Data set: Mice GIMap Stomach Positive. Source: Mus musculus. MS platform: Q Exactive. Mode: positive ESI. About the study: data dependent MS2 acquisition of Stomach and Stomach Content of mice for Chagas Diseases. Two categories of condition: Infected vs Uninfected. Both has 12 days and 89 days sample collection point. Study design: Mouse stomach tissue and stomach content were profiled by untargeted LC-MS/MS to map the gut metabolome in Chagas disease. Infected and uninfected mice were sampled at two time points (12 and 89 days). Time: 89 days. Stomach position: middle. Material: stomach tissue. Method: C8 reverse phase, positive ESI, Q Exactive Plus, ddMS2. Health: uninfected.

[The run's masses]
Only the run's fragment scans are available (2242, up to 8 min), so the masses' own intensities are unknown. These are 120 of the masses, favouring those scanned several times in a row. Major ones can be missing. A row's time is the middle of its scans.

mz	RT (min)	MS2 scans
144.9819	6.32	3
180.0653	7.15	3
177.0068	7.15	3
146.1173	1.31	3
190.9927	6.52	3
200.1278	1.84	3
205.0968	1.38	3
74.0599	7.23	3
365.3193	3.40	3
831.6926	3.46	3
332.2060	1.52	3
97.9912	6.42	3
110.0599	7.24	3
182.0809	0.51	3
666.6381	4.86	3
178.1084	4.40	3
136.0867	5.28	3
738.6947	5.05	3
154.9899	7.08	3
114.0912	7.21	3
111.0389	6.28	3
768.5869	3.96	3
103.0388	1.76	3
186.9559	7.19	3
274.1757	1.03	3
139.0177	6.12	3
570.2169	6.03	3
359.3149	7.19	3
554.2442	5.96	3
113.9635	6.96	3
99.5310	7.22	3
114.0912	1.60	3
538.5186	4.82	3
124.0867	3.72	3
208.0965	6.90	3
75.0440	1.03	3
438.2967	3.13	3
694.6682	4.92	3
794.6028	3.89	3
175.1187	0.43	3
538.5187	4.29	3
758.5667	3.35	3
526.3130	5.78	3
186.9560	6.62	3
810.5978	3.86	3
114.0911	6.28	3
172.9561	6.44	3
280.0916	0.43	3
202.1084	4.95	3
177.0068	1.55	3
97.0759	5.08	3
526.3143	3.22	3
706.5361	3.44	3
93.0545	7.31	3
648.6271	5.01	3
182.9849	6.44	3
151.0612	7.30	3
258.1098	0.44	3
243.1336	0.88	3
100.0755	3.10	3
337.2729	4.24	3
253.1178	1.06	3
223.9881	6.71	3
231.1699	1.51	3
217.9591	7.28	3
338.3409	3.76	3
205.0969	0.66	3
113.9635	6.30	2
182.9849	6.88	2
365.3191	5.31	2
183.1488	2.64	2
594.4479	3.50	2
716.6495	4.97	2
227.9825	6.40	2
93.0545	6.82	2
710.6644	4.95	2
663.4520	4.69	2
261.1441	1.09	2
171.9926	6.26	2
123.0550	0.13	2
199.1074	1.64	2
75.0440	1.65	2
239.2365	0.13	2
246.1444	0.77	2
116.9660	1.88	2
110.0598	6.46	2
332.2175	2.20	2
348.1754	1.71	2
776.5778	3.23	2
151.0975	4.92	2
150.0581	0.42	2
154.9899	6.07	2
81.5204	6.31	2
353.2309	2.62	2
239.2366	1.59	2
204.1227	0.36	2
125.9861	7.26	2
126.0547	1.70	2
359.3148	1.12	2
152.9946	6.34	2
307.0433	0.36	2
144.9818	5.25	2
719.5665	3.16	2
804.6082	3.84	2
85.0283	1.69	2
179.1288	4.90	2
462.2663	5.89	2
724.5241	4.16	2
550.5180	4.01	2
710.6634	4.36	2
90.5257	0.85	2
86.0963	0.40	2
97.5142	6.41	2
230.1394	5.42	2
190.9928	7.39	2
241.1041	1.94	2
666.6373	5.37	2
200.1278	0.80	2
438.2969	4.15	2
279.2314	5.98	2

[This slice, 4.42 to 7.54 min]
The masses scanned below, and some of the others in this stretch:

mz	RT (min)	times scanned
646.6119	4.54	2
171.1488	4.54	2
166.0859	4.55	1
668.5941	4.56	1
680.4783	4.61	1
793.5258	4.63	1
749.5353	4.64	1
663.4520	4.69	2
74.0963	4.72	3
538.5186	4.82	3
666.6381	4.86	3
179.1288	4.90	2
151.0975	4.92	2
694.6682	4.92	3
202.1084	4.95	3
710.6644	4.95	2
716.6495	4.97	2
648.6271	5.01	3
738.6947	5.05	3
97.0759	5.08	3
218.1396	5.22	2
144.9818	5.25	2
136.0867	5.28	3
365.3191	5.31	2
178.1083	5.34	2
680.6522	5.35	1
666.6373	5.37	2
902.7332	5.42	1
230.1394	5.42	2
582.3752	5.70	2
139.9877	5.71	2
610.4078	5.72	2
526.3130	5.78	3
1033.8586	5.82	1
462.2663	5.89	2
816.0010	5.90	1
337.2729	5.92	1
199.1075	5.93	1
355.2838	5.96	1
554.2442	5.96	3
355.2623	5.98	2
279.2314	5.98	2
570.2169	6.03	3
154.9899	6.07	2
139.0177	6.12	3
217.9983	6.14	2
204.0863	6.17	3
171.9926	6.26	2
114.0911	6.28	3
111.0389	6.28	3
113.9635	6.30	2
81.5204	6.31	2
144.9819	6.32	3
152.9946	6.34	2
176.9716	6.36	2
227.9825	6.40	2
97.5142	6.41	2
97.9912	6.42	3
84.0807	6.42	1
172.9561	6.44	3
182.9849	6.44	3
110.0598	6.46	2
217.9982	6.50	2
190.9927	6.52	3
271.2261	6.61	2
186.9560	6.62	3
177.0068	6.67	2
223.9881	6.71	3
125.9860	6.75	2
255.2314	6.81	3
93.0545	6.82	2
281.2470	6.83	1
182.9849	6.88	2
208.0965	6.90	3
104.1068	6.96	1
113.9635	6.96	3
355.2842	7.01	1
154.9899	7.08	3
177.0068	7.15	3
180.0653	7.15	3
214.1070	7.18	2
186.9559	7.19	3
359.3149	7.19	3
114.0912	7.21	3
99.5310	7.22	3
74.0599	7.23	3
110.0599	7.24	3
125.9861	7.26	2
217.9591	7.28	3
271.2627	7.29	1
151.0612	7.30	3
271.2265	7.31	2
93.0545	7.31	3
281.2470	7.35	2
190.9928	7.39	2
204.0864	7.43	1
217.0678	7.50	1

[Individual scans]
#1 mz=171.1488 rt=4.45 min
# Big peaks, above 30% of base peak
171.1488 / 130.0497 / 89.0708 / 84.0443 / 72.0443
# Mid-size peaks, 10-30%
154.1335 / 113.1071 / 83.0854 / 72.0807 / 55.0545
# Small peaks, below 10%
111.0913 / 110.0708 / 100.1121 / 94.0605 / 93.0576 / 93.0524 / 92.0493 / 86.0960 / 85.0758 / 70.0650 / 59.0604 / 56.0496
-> Likely formula C9H18N2O ([M+H]+, ion C9H19N2O+). Confidence 0.80.
Annotated peaks: 55.0545 C4H7+; 72.0443 C3H6NO+ (C6H13N lost); 72.0807 C4H10N+ (C5H9NO lost); 83.0854 C6H11+ (C3H8N2O lost); 84.0443 C4H6NO+ (C5H13N lost); 89.0708 C3H9N2O+ (C6H10 lost); 92.0493 C6H6N+; 100.1121 C6H14N+ (C3H5NO lost); 111.0913 C6H11N2+ (C3H8O lost); 113.1071 C6H13N2+ (C3H6O lost); 171.1488 C9H19N2O+ precursor

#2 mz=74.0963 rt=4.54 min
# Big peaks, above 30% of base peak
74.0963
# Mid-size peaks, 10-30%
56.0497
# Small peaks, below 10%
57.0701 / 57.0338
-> Tentative composition C4H12N+.

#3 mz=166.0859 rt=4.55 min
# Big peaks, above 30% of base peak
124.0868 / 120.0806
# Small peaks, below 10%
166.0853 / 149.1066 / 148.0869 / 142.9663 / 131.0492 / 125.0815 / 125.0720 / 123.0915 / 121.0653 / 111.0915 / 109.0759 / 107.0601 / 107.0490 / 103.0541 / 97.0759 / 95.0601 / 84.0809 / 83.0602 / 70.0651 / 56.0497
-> Likely Phenylalanine, NC(Cc1ccccc1)C(=O)O (C9H11NO2, [M+H]+). Confidence 0.88. Class: Carboxylic acids and derivatives.
Annotated peaks: 103.0541 C8H7+ (CH5NO2 lost); 120.0806 C8H10N+ phenylalanine immonium; 166.0853 C9H12NO2+ precursor
Structure candidates for C9H11NO2 [M+H]+, most likely first: Phenylalanine, NC(Cc1ccccc1)C(=O)O: 0.88; something else: 0.12

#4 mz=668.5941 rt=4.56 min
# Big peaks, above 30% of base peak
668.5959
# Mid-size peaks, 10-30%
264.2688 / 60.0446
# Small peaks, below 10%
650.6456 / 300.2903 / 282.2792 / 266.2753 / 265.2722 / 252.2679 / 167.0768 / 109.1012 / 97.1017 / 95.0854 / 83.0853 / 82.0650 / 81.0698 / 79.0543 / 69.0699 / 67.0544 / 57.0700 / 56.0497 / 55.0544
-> Likely formula C42H79NO3 ([M+Na]+, ion C42H79NNaO3+). Confidence 0.73.
Annotated peaks: 55.0544 C4H7+; 56.0497 C3H6N+; 57.0700 C4H9+; 60.0446 C2H6NO+; 67.0544 C5H7+; 69.0699 C5H9+; 79.0543 C6H7+; 81.0698 C6H9+; 82.0650 C5H8N+; 83.0853 C6H11+; 95.0854 C7H11+; 97.1017 C7H13+; 109.1012 C8H13+; 252.2679 C17H34N+; 264.2688 C18H34N+; 282.2792 C18H36NO+; 300.2903 C18H38NO2+; 668.5959 C42H79NNaO3+ precursor

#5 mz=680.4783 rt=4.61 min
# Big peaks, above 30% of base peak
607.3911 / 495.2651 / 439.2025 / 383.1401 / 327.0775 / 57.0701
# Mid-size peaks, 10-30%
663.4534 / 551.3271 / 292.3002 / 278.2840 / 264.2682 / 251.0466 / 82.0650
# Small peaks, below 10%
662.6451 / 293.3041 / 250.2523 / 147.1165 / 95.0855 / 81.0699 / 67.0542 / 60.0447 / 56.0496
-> Tentative composition C42H67NO4P+. Confidence 0.73.
Annotated peaks: 57.0701 C4H9+; 67.0542 C5H7+; 81.0699 C6H9+; 95.0855 C7H11+; 147.1165 C11H15+; 250.2523 C17H32N+; 251.0466 C12H12O4P+; 264.2682 C18H34N+; 278.2840 C19H36N+; 292.3002 C20H38N+; 327.0775 C18H16O4P+; 383.1401 C22H24O4P+; 439.2025 C26H32O4P+; 495.2651 C30H40O4P+; 551.3271 C34H48O4P+; 607.3911 C38H56O4P+ (C4H11N lost); 663.4534 C42H64O4P+ (NH3 lost)

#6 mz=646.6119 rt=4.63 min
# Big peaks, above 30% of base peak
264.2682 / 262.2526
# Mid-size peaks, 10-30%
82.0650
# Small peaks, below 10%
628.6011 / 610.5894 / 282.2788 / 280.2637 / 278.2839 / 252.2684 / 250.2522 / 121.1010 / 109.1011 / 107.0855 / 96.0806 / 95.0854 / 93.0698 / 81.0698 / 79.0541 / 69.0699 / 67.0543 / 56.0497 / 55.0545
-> Comes out with scan 4, and together they fit one molecule, C42H79NO3, as [M+Na]+ there and [M+H]+ here. Fragments are those of a ceramide. Mass fits Cer 42:3;O2, C42H79NO3, as [M+H]+.
Annotated peaks: 55.0545 C4H7+; 56.0497 C3H6N+; 67.0543 C5H7+; 79.0541 C6H7+; 81.0698 C6H9+; 82.0650 C5H8N+; 93.0698 C7H9+; 95.0854 C7H11+; 96.0806 C6H10N+; 252.2684 C17H34N+; 262.2526 C18H32N+; 264.2682 C18H34N+; 280.2637 C18H34NO+; 282.2788 C18H36NO+; 628.6011 C42H78NO2+ (H2O lost)

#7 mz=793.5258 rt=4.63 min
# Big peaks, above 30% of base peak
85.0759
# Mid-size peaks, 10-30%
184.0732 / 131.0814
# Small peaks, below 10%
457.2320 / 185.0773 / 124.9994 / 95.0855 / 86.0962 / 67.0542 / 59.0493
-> Low-mass fragments fit 131.0814 C5H11N2O2+, 86.0962 C5H12N+, 85.0759 C4H9N2+.

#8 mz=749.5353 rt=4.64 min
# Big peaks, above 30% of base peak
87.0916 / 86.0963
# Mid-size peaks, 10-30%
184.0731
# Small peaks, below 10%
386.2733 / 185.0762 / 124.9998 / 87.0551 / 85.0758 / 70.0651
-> Low-mass fragments fit 87.0916 C4H11N2+, 86.0963 C5H12N+, 85.0758 C4H9N2+, 70.0651 C4H8N+.

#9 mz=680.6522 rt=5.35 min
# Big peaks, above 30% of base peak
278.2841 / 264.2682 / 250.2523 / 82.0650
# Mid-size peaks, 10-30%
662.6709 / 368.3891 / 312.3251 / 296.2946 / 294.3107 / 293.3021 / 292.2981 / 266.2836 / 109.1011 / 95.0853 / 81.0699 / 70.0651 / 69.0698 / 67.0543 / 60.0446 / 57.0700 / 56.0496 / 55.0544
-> Likely formula C43H85NO4 ([M+H]+, ion C43H86NO4+). Confidence 0.95. Class: Sphingolipids.
Annotated peaks: 55.0544 C4H7+; 56.0496 C3H6N+; 57.0700 C4H9+; 60.0446 C2H6NO+; 67.0543 C5H7+; 69.0698 C5H9+; 70.0651 C4H8N+; 81.0699 C6H9+; 82.0650 C5H8N+; 95.0853 C7H11+; 109.1011 C8H13+; 250.2523 C17H32N+; 264.2682 C18H34N+; 266.2836 C18H36N+; 278.2841 C19H36N+; 296.2946 C19H38NO+; 312.3251 C20H42NO+; 368.3891 C24H50NO+

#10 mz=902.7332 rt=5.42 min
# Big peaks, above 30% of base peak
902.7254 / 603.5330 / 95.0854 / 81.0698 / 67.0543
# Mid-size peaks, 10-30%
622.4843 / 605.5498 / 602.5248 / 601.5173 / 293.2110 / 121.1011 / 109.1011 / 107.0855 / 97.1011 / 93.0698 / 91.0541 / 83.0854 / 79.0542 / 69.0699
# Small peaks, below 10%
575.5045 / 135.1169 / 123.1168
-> Low-mass fragments fit 135.1169 C10H15+, 123.1168 C9H15+, 121.1011 C9H13+, 109.1011 C8H13+, 107.0855 C8H11+, 97.1011 C7H13+, 95.0854 C7H11+, 93.0698 C7H9+, 91.0541 C7H7+, 83.0854 C6H11+, 81.0698 C6H9+, 79.0542 C6H7+, 69.0699 C5H9+, 67.0543 C5H7+. Commonly read as 91.0541 (benzyl or tropylium), though other structures fit.

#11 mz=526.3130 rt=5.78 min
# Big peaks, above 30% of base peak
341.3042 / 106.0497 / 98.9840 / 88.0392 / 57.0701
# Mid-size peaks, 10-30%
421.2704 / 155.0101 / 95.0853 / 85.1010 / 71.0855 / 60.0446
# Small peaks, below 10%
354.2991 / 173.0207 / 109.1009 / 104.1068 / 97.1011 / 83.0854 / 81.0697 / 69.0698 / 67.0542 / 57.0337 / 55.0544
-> [M+H]+ of LPS 18:0, C24H48NO9P. Confidence 0.95.
Annotated peaks: 55.0544 C4H7+; 57.0337 C3H5O+; 57.0701 C4H9+; 60.0446 C2H6NO+; 67.0542 C5H7+; 69.0698 C5H9+; 71.0855 C5H11+; 81.0697 C6H9+; 83.0854 C6H11+; 85.1010 C6H13+; 88.0392 C3H6NO2+; 95.0853 C7H11+; 97.1011 C7H13+; 98.9840 H4O4P+; 104.1068 C5H14NO+; 106.0497 C3H8NO3+; 109.1009 C8H13+; 155.0101 C3H8O5P+; 173.0207 C3H10O6P+; 341.3042 C21H41O3+; 354.2991 C21H40NO3+; 421.2704 C21H42O6P+

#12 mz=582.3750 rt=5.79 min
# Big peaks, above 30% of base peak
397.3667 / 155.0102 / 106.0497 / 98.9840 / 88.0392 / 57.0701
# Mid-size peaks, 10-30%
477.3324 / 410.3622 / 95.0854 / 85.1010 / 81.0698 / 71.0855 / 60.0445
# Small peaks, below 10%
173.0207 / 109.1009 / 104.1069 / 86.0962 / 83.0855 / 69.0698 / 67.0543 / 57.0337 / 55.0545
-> [M+H]+ of LPS 22:0, C28H56NO9P. Confidence 0.95.
Annotated peaks: 55.0545 C4H7+; 57.0337 C3H5O+; 57.0701 C4H9+; 60.0445 C2H6NO+; 67.0543 C5H7+; 69.0698 C5H9+; 71.0855 C5H11+; 81.0698 C6H9+; 83.0855 C6H11+; 85.1010 C6H13+; 86.0962 C5H12N+; 88.0392 C3H6NO2+; 95.0854 C7H11+; 98.9840 H4O4P+; 104.1069 C5H14NO+; 106.0497 C3H8NO3+; 109.1009 C8H13+; 155.0102 C3H8O5P+; 173.0207 C3H10O6P+; 397.3667 C25H49O3+; 410.3622 C25H48NO3+; 477.3324 C25H50O6P+

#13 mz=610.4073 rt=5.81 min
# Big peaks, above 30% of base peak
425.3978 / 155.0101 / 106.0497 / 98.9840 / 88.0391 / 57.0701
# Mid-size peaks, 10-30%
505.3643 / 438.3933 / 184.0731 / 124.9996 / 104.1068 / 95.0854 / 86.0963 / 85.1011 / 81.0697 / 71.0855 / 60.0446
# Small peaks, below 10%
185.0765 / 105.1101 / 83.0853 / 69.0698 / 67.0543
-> [M+H]+ of LPS 24:0, C30H60NO9P. Confidence 0.94.
Annotated peaks: 57.0701 C4H9+; 60.0446 C2H6NO+; 67.0543 C5H7+; 69.0698 C5H9+; 71.0855 C5H11+; 81.0697 C6H9+; 83.0853 C6H11+; 85.1011 C6H13+; 86.0963 C5H12N+; 88.0391 C3H6NO2+; 95.0854 C7H11+; 98.9840 H4O4P+; 104.1068 C5H14NO+; 106.0497 C3H8NO3+; 124.9996 C2H6O4P+; 155.0101 C3H8O5P+; 184.0731 C5H15NO4P+; 425.3978 C27H53O3+; 438.3933 C27H52NO3+; 505.3643 C27H54O6P+

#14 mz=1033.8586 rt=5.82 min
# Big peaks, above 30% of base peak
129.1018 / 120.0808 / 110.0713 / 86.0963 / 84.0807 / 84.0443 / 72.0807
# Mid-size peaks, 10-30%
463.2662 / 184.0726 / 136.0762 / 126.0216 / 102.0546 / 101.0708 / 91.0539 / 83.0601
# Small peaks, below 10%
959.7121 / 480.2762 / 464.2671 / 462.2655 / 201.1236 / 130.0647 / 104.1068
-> Low-mass fragments fit 130.0647 C9H8N+, 129.1018 C6H13N2O+, 120.0808 C8H10N+, 110.0713 C5H8N3+, 104.1068 C5H14NO+, 102.0546 C4H8NO2+, 101.0708 C4H9N2O+, 91.0539 C7H7+, 86.0963 C5H12N+, 84.0807 C5H10N+, 84.0443 C4H6NO+, 83.0601 C4H7N2+, 72.0807 C4H10N+. Commonly read as 120.0808 (phenylalanine immonium), 110.0713 (histidine immonium), 91.0539 (benzyl or tropylium), though other structures fit.

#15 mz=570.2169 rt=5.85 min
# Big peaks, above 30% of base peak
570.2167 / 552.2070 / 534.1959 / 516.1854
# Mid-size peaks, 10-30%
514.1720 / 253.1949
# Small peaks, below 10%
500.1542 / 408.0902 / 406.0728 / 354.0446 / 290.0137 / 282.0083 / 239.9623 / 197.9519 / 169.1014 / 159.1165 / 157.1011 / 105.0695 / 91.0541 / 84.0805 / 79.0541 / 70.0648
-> Formula only (level 4): ion C26H36NO13+; adduct uncertain.
Annotated peaks: 79.0541 C6H7+; 105.0695 C8H9+; 159.1165 C12H15+; 253.1949 C19H25+; 282.0083 C7H8NO11+; 354.0446 C14H12NO10+; 500.1542 C25H26NO10+; 516.1854 C26H30NO10+ (3 H2O lost); 534.1959 C26H32NO11+ (2 H2O lost); 552.2070 C26H34NO12+ (H2O lost); 570.2167 C26H36NO13+ precursor

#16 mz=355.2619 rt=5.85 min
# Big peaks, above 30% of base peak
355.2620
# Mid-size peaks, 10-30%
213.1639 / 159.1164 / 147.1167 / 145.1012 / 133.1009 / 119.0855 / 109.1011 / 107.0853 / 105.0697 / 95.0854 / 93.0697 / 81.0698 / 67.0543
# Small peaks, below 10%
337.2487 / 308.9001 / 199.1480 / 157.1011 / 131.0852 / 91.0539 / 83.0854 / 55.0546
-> Ion formula C24H35O2+; adduct and structure open. Confidence 1.00. Class: Steroids and steroid derivatives.
Annotated peaks: 55.0546 C4H7+; 67.0543 C5H7+; 81.0698 C6H9+; 83.0854 C6H11+; 91.0539 C7H7+; 93.0697 C7H9+; 95.0854 C7H11+; 105.0697 C8H9+; 107.0853 C8H11+; 109.1011 C8H13+; 119.0855 C9H11+; 131.0852 C10H11+; 133.1009 C10H13+; 145.1012 C11H13+; 147.1167 C11H15+; 157.1011 C12H13+; 159.1164 C12H15+; 199.1480 C15H19+; 213.1639 C16H21+; 355.2620 C24H35O2+ precursor

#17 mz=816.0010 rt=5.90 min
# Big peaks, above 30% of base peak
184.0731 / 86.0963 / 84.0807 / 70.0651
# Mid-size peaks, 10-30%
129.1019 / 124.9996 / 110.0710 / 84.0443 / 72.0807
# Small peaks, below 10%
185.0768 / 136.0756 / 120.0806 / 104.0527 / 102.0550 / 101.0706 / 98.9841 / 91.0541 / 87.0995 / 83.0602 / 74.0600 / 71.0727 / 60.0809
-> Low-mass fragments fit 136.0756 C8H10NO+, 129.1019 C6H13N2O+, 120.0806 C8H10N+, 110.0710 C5H8N3+, 86.0963 C5H12N+, 84.0807 C5H10N+, 84.0443 C4H6NO+, 72.0807 C4H10N+, 70.0651 C4H8N+. Commonly read as 84.0807 (lysine or pipecolate immonium), 84.0443 (glutamate or glutamine fragment), 70.0651 (proline immonium), though other structures fit.

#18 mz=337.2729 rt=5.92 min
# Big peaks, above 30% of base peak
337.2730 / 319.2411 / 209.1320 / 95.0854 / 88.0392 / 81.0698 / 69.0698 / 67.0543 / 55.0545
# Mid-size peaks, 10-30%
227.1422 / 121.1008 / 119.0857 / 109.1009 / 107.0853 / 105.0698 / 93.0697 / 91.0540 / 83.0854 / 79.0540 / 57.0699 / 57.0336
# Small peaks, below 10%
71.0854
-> Ion formula C21H37O3+; adduct and structure open. Confidence 0.92.
Annotated peaks: 55.0545 C4H7+; 57.0336 C3H5O+; 57.0699 C4H9+; 67.0543 C5H7+; 69.0698 C5H9+; 71.0854 C5H11+; 79.0540 C6H7+; 81.0698 C6H9+; 83.0854 C6H11+; 91.0540 C7H7+; 93.0697 C7H9+; 95.0854 C7H11+; 105.0698 C8H9+; 107.0853 C8H11+; 109.1009 C8H13+; 119.0857 C9H11+; 121.1008 C9H13+; 337.2730 C21H37O3+ precursor

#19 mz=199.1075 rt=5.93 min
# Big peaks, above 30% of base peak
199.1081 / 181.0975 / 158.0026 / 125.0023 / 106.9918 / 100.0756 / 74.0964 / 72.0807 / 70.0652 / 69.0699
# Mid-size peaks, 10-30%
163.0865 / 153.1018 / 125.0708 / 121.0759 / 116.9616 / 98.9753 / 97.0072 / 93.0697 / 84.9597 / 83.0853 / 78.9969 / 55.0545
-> Ion formula C9H15N2O3+; adduct and structure open. Confidence 0.97.
Annotated peaks: 55.0545 C4H7+; 69.0699 C5H9+; 70.0652 C4H8N+; 72.0807 C4H10N+; 74.0964 C4H12N+; 83.0853 C6H11+; 93.0697 C7H9+; 100.0756 C5H10NO+ (C4H5NO2 lost); 121.0759 C7H9N2+ (C2H6O3 lost); 125.0708 C6H9N2O+ (C3H6O2 lost); 153.1018 C8H13N2O+ (CH2O2 lost); 163.0865 C9H11N2O+ (2 H2O lost); 181.0975 C9H13N2O2+ (H2O lost); 199.1081 C9H15N2O3+ precursor
Structure candidates for C9H14N2O3 [M+H]+, most likely first: Metharbital, CCC1(CC)C(=O)NC(=O)N(C)C1=O: 0.35; something else: 0.65

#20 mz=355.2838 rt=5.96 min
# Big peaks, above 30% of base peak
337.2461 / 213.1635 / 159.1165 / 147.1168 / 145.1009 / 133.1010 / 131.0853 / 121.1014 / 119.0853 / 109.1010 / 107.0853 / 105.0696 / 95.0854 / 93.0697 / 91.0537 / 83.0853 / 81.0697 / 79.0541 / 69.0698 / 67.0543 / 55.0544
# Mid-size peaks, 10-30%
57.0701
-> Ion formula C21H39O4+; adduct and structure open. Confidence 1.00.
Annotated peaks: 55.0544 C4H7+; 57.0701 C4H9+; 67.0543 C5H7+; 69.0698 C5H9+; 79.0541 C6H7+; 81.0697 C6H9+; 83.0853 C6H11+; 91.0537 C7H7+; 93.0697 C7H9+; 95.0854 C7H11+; 105.0696 C8H9+; 107.0853 C8H11+; 109.1010 C8H13+; 119.0853 C9H11+; 121.1014 C9H13+; 131.0853 C10H11+; 133.1010 C10H13+; 145.1009 C11H13+; 147.1168 C11H15+; 159.1165 C12H15+

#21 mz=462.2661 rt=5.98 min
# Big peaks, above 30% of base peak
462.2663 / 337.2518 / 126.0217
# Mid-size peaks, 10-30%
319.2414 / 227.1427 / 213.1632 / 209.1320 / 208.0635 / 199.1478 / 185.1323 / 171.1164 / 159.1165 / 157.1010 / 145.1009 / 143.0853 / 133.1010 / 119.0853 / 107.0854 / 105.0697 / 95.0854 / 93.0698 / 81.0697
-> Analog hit: Taurocholic acid | CC(CCC(=O)NCCS(=O)(=O)O)C1CCC2C3C(O)CC4CC(O)CCC4(C)C3CC(O)C12C | [M+H-2H2O]+ | delta -18.0106 | -H2O. (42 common, 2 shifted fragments) Ion formula C26H40NO4S+.
Annotated peaks: 81.0697 C6H9+; 93.0698 C7H9+; 95.0854 C7H11+; 105.0697 C8H9+; 107.0854 C8H11+; 119.0853 C9H11+; 126.0217 C2H8NO3S+; 133.1010 C10H13+; 143.0853 C11H11+; 145.1009 C11H13+; 157.1010 C12H13+; 159.1165 C12H15+; 171.1164 C13H15+; 185.1323 C14H17+; 199.1478 C15H19+; 208.0635 C7H14NO4S+; 209.1320 C16H17+; 213.1632 C16H21+; 319.2414 C24H31+; 337.2518 C24H33O+; 462.2663 C26H40NO4S+ precursor

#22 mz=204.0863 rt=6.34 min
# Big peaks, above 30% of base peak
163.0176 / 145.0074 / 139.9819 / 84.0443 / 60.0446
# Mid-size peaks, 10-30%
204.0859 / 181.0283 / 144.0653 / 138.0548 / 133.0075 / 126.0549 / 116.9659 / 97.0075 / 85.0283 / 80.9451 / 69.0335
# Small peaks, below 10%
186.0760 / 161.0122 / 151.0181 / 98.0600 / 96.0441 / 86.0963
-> Ion formula C8H14NO5+; adduct and structure open. Confidence 0.94.
Annotated peaks: 60.0446 C2H6NO+; 69.0335 C4H5O+; 84.0443 C4H6NO+; 85.0283 C4H5O2+; 86.0963 C5H12N+; 96.0441 C5H6NO+; 98.0600 C5H8NO+; 126.0549 C6H8NO2+ (C2H6O3 lost); 138.0548 C7H8NO2+; 144.0653 C6H10NO3+ (C2H4O2 lost); 186.0760 C8H12NO4+ (H2O lost); 204.0859 C8H14NO5+ precursor
Structure candidates, most likely first: N-Acetyl-glucopyranosylamine, CC(=O)NC1OC(CO)C(O)C(O)C1O as [M+H-H2O]+: 0.18; N-acetylglucosamine, CC(=O)NC1C(O)OC(CO)C(O)C1O as [M+H-H2O]+: 0.06; CC(=O)NC1C(O)C2COC(O2)C1O as [M+H]+: 0.06; something else: 0.70

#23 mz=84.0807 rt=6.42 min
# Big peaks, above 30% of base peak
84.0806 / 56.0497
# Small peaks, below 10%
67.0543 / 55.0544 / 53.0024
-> Ion formula C5H10N+; adduct and structure open. Confidence 1.00.
Annotated peaks: 56.0497 C3H6N+ (C2H4 lost); 84.0806 C5H10N+ precursor

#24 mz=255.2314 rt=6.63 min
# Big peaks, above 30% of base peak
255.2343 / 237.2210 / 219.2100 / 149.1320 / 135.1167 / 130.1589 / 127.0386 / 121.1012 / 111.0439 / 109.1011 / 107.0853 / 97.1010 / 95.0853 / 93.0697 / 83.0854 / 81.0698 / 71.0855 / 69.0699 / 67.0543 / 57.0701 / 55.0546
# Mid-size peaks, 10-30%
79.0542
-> Ion formula C16H31O2+; adduct and structure open. Confidence 1.00. Class: Fatty Acyls.
Annotated peaks: 55.0546 C4H7+; 57.0701 C4H9+; 67.0543 C5H7+; 69.0699 C5H9+; 71.0855 C5H11+; 79.0542 C6H7+; 81.0698 C6H9+; 83.0854 C6H11+; 93.0697 C7H9+; 95.0853 C7H11+; 97.1010 C7H13+; 107.0853 C8H11+; 109.1011 C8H13+; 121.1012 C9H13+; 135.1167 C10H15+; 219.2100 C16H27+ (2 H2O lost); 237.2210 C16H29O+ (H2O lost); 255.2343 C16H31O2+ precursor

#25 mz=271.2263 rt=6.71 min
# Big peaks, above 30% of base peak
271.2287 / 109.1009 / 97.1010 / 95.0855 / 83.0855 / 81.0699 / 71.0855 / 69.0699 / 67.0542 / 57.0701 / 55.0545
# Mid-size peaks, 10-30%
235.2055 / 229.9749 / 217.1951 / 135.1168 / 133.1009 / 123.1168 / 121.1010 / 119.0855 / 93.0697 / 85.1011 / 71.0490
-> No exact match. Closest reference: MG 18:1 ([M+H-H2O]+ 339.2894), shifted by -68.0626 (-C5H8). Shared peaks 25, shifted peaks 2. Ion formula C16H31O3+. The scaffold is a hypothesis.
Annotated peaks: 55.0545 C4H7+; 57.0701 C4H9+; 67.0542 C5H7+; 69.0699 C5H9+; 71.0490 C4H7O+; 71.0855 C5H11+; 81.0699 C6H9+; 83.0855 C6H11+; 85.1011 C6H13+; 93.0697 C7H9+; 95.0855 C7H11+; 97.1010 C7H13+; 109.1009 C8H13+; 121.1010 C9H13+; 123.1168 C9H15+; 133.1009 C10H13+; 135.1168 C10H15+; 271.2287 C16H31O3+ precursor

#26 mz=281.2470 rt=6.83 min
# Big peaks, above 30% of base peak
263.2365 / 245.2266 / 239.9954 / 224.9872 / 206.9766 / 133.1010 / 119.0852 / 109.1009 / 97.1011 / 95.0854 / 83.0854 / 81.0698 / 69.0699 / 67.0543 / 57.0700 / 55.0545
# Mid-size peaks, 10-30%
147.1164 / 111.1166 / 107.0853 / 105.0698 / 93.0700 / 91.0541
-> Ion formula C18H33O2+; adduct and structure open. Confidence 1.00. Class: Fatty Acyls.
Annotated peaks: 55.0545 C4H7+; 57.0700 C4H9+; 67.0543 C5H7+; 69.0699 C5H9+; 81.0698 C6H9+; 83.0854 C6H11+; 91.0541 C7H7+; 93.0700 C7H9+; 95.0854 C7H11+; 97.1011 C7H13+; 105.0698 C8H9+; 107.0853 C8H11+; 109.1009 C8H13+; 111.1166 C8H15+; 119.0852 C9H11+; 133.1010 C10H13+; 147.1164 C11H15+; 245.2266 C18H29+ (2 H2O lost); 263.2365 C18H31O+ (H2O lost)

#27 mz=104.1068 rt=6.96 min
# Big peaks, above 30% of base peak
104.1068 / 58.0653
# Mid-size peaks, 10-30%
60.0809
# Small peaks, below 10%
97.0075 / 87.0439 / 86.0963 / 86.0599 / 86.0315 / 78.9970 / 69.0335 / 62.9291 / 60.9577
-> Best structure, with high confidence: Choline, C[N+](C)(C)CCO (C5H14NO, [M]+). Confidence 0.97. Class: Organonitrogen compounds.
Annotated peaks: 58.0653 C3H8N+ dimethyliminium; 60.0809 C3H10N+ protonated trimethylamine; 86.0963 C5H12N+ (H2O lost); 104.1068 C5H14NO+ precursor
Structure candidates for C5H14NO [M]+, most likely first: Choline, C[N+](C)(C)CCO: 0.97; something else: 0.03

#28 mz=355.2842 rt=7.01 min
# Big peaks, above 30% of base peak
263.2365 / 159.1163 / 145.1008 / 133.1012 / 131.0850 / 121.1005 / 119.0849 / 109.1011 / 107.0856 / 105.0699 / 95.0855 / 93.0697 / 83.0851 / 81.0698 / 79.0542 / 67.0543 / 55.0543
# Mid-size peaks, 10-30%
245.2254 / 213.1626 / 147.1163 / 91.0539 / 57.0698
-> Ion formula C21H39O4+; adduct and structure open. Confidence 1.00.
Annotated peaks: 55.0543 C4H7+; 57.0698 C4H9+; 67.0543 C5H7+; 79.0542 C6H7+; 81.0698 C6H9+; 83.0851 C6H11+; 91.0539 C7H7+; 93.0697 C7H9+; 95.0855 C7H11+; 105.0699 C8H9+; 107.0856 C8H11+; 109.1011 C8H13+; 119.0849 C9H11+; 121.1005 C9H13+; 131.0850 C10H11+; 133.1012 C10H13+; 145.1008 C11H13+; 147.1163 C11H15+; 159.1163 C12H15+; 245.2254 C18H29+; 263.2365 C18H31O+ (C3H8O3 lost)

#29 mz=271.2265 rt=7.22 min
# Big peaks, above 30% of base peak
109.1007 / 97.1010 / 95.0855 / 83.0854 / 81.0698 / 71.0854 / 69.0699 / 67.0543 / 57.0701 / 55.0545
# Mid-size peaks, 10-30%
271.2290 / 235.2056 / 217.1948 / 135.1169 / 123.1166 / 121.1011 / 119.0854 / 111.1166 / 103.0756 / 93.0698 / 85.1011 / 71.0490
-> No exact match. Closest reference: MG 18:1 ([M+H-H2O]+ 339.2894), shifted by -68.0626 (-C5H8). 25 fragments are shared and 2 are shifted. That gives C16H31O3+. The formula is firmer than the structure.
Annotated peaks: 55.0545 C4H7+; 57.0701 C4H9+; 67.0543 C5H7+; 69.0699 C5H9+; 71.0490 C4H7O+; 71.0854 C5H11+; 81.0698 C6H9+; 83.0854 C6H11+; 85.1011 C6H13+; 93.0698 C7H9+; 95.0855 C7H11+; 97.1010 C7H13+; 109.1007 C8H13+; 111.1166 C8H15+; 121.1011 C9H13+; 123.1166 C9H15+; 135.1169 C10H15+; 271.2290 C16H31O3+ precursor

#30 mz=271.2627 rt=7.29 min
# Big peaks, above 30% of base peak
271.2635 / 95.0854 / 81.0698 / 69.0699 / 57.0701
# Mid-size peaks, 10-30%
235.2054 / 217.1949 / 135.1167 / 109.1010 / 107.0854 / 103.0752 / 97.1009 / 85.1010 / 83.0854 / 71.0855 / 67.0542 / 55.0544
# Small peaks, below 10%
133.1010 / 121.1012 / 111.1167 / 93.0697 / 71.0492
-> Likely formula C17H34O2 ([M+H]+, ion C17H35O2+). Confidence 0.97. Class: Fatty Acyls.
Annotated peaks: 55.0544 C4H7+; 57.0701 C4H9+; 67.0542 C5H7+; 69.0699 C5H9+; 71.0492 C4H7O+; 71.0855 C5H11+; 81.0698 C6H9+; 83.0854 C6H11+; 85.1010 C6H13+; 93.0697 C7H9+; 95.0854 C7H11+; 97.1009 C7H13+; 103.0752 C5H11O2+; 107.0854 C8H11+; 109.1010 C8H13+; 111.1167 C8H15+; 121.1012 C9H13+; 135.1167 C10H15+; 271.2635 C17H35O2+ precursor

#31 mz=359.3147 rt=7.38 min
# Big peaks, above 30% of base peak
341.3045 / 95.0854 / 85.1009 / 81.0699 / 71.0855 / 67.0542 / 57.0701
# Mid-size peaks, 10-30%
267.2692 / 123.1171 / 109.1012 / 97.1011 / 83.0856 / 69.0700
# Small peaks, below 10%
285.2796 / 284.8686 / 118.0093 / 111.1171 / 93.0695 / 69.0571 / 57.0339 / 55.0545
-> Likely formula C21H42O4 ([M+H]+, ion C21H43O4+). Confidence 1.00. Class: Glycerolipids.
Annotated peaks: 55.0545 C4H7+; 57.0339 C3H5O+; 57.0701 C4H9+; 67.0542 C5H7+; 69.0700 C5H9+; 71.0855 C5H11+; 81.0699 C6H9+; 83.0856 C6H11+; 85.1009 C6H13+; 93.0695 C7H9+; 95.0854 C7H11+; 97.1011 C7H13+; 109.1012 C8H13+; 111.1171 C8H15+; 123.1171 C9H15+; 341.3045 C21H41O3+ (H2O lost)

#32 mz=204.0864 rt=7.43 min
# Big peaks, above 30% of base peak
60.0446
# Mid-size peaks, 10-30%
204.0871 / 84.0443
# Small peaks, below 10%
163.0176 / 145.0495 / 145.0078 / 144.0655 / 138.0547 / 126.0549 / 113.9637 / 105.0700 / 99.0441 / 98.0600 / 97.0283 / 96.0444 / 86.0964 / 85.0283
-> Ion formula C8H14NO5+; adduct and structure open. Confidence 0.99.
Annotated peaks: 60.0446 C2H6NO+; 84.0443 C4H6NO+; 85.0283 C4H5O2+; 126.0549 C6H8NO2+ (C2H6O3 lost); 138.0547 C7H8NO2+; 204.0871 C8H14NO5+ precursor

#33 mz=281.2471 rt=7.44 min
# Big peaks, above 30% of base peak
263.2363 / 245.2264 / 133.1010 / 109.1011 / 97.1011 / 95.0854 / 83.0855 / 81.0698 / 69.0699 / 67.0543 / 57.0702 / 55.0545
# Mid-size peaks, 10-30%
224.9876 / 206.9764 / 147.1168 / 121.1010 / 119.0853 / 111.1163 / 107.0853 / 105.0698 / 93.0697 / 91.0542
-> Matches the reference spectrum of FA 18:2: C18H32O2, ion [M+H]+. (fatty acid).
Annotated peaks: 55.0545 C4H7+; 57.0702 C4H9+; 67.0543 C5H7+; 69.0699 C5H9+; 81.0698 C6H9+; 83.0855 C6H11+; 91.0542 C7H7+; 93.0697 C7H9+; 95.0854 C7H11+; 97.1011 C7H13+; 105.0698 C8H9+; 107.0853 C8H11+; 109.1011 C8H13+; 111.1163 C8H15+; 119.0853 C9H11+; 121.1010 C9H13+; 133.1010 C10H13+; 147.1168 C11H15+; 245.2264 C18H29+ (2 H2O lost); 263.2363 C18H31O+ (H2O lost)

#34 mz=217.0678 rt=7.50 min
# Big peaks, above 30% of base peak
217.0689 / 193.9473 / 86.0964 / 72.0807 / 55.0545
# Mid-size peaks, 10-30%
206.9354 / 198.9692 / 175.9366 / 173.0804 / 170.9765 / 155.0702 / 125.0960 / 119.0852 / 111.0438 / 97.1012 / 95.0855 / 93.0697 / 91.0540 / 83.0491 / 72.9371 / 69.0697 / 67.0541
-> Low-mass fragments fit 119.0852 C9H11+, 93.0697 C7H9+, 91.0540 C7H7+, 67.0541 C5H7+, 55.0545 C4H7+. Commonly read as 91.0540 (benzyl or tropylium), though other structures fit.

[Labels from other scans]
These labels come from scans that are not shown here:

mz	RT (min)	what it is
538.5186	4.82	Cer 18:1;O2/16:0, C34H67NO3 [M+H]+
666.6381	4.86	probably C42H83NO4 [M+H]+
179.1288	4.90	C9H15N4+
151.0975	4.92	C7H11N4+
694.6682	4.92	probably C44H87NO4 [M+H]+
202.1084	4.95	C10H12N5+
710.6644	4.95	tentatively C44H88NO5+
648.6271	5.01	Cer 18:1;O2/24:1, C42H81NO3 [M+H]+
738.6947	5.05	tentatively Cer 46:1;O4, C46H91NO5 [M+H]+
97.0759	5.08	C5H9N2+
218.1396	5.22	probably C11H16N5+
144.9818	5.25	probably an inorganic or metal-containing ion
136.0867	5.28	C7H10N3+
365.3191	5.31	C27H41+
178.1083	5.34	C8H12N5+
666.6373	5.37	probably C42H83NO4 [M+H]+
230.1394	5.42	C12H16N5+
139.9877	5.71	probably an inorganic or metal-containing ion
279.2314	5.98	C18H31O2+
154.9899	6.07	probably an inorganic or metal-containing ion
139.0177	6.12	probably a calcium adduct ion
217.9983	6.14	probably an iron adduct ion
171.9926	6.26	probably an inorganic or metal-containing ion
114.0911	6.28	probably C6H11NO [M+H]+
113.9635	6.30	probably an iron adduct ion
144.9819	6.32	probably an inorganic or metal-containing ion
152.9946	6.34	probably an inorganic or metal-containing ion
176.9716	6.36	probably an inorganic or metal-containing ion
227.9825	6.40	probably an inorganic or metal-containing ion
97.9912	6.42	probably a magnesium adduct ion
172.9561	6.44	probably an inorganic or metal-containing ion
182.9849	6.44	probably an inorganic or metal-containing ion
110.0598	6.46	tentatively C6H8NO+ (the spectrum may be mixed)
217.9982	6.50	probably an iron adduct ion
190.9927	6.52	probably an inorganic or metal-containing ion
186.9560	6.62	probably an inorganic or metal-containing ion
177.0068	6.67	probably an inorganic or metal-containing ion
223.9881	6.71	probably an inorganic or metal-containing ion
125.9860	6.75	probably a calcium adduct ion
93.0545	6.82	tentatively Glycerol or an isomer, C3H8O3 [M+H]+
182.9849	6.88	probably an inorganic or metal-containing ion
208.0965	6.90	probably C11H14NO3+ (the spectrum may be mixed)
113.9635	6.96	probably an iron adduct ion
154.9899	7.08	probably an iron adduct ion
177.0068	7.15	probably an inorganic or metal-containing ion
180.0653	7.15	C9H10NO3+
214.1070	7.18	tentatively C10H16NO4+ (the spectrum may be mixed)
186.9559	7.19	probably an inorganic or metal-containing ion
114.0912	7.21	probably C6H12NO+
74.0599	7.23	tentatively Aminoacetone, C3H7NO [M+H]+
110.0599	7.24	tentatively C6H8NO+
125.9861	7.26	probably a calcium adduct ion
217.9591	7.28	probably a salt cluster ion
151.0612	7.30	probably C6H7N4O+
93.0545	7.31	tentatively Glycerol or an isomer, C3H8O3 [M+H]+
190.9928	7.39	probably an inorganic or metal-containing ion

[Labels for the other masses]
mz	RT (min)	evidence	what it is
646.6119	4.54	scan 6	Cer 42:3;O2, C42H79NO3 [M+H]+
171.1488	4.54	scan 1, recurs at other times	probably C9H18N2O [M+H]+ (perhaps background, or a peak's tail)
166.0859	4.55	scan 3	likely Phenylalanine, C9H11NO2 [M+H]+
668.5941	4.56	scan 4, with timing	probably [M+Na]+ of the molecule that gives 646.6119 (Cer 42:3;O2)
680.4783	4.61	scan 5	tentatively C42H67NO4P+
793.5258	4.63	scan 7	unassigned
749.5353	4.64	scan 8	unassigned
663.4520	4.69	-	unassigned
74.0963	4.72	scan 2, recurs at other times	tentatively C4H12N+ (perhaps background, or a peak's tail)
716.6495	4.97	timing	probably [M+Na]+ of the molecule that gives 694.6682 (C44H87NO4)
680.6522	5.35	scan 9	probably C43H85NO4 [M+H]+
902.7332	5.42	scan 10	unassigned
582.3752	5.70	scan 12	LPS 22:0, C28H56NO9P [M+H]+
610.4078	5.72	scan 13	LPS 24:0, C30H60NO9P [M+H]+
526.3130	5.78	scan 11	LPS 18:0, C24H48NO9P [M+H]+
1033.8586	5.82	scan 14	unassigned
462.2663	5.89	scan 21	C26H40NO4S+
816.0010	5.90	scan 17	unassigned
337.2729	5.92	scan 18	C21H37O3+
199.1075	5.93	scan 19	C9H15N2O3+
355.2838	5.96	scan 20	C21H39O4+
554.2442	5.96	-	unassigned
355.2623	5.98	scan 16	C24H35O2+
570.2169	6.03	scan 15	C26H36NO13+
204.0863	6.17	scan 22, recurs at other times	C8H14NO5+ (perhaps background, or a peak's tail)
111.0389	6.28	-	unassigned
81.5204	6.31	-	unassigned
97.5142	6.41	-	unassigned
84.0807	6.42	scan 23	C5H10N+
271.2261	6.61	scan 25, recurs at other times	C16H31O3+ (perhaps background, or a peak's tail)
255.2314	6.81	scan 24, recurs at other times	C16H31O2+ (perhaps background, or a peak's tail)
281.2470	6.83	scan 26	C18H33O2+
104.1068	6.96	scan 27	Choline, C5H14NO [M]+
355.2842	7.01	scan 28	C21H39O4+
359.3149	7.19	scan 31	probably C21H42O4 [M+H]+
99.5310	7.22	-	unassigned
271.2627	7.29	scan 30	probably C17H34O2 [M+H]+
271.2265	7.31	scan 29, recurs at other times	C16H31O3+ (perhaps background, or a peak's tail)
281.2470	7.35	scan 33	putatively FA 18:2, C18H32O2 [M+H]+
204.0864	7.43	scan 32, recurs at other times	C8H14NO5+ (perhaps background, or a peak's tail)
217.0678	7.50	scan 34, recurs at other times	unassigned (perhaps background, or a peak's tail)

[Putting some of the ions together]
- At 4.54 min, 2 masses probably come from one molecule, Cer 42:3;O2 (C42H79NO3): 646.6119 [M+H]+ and 668.5941 [M+Na]+.
- At 4.92 min, 2 masses probably come from one molecule, C44H87NO4: 694.6682 [M+H]+ and 716.6495 [M+Na]+.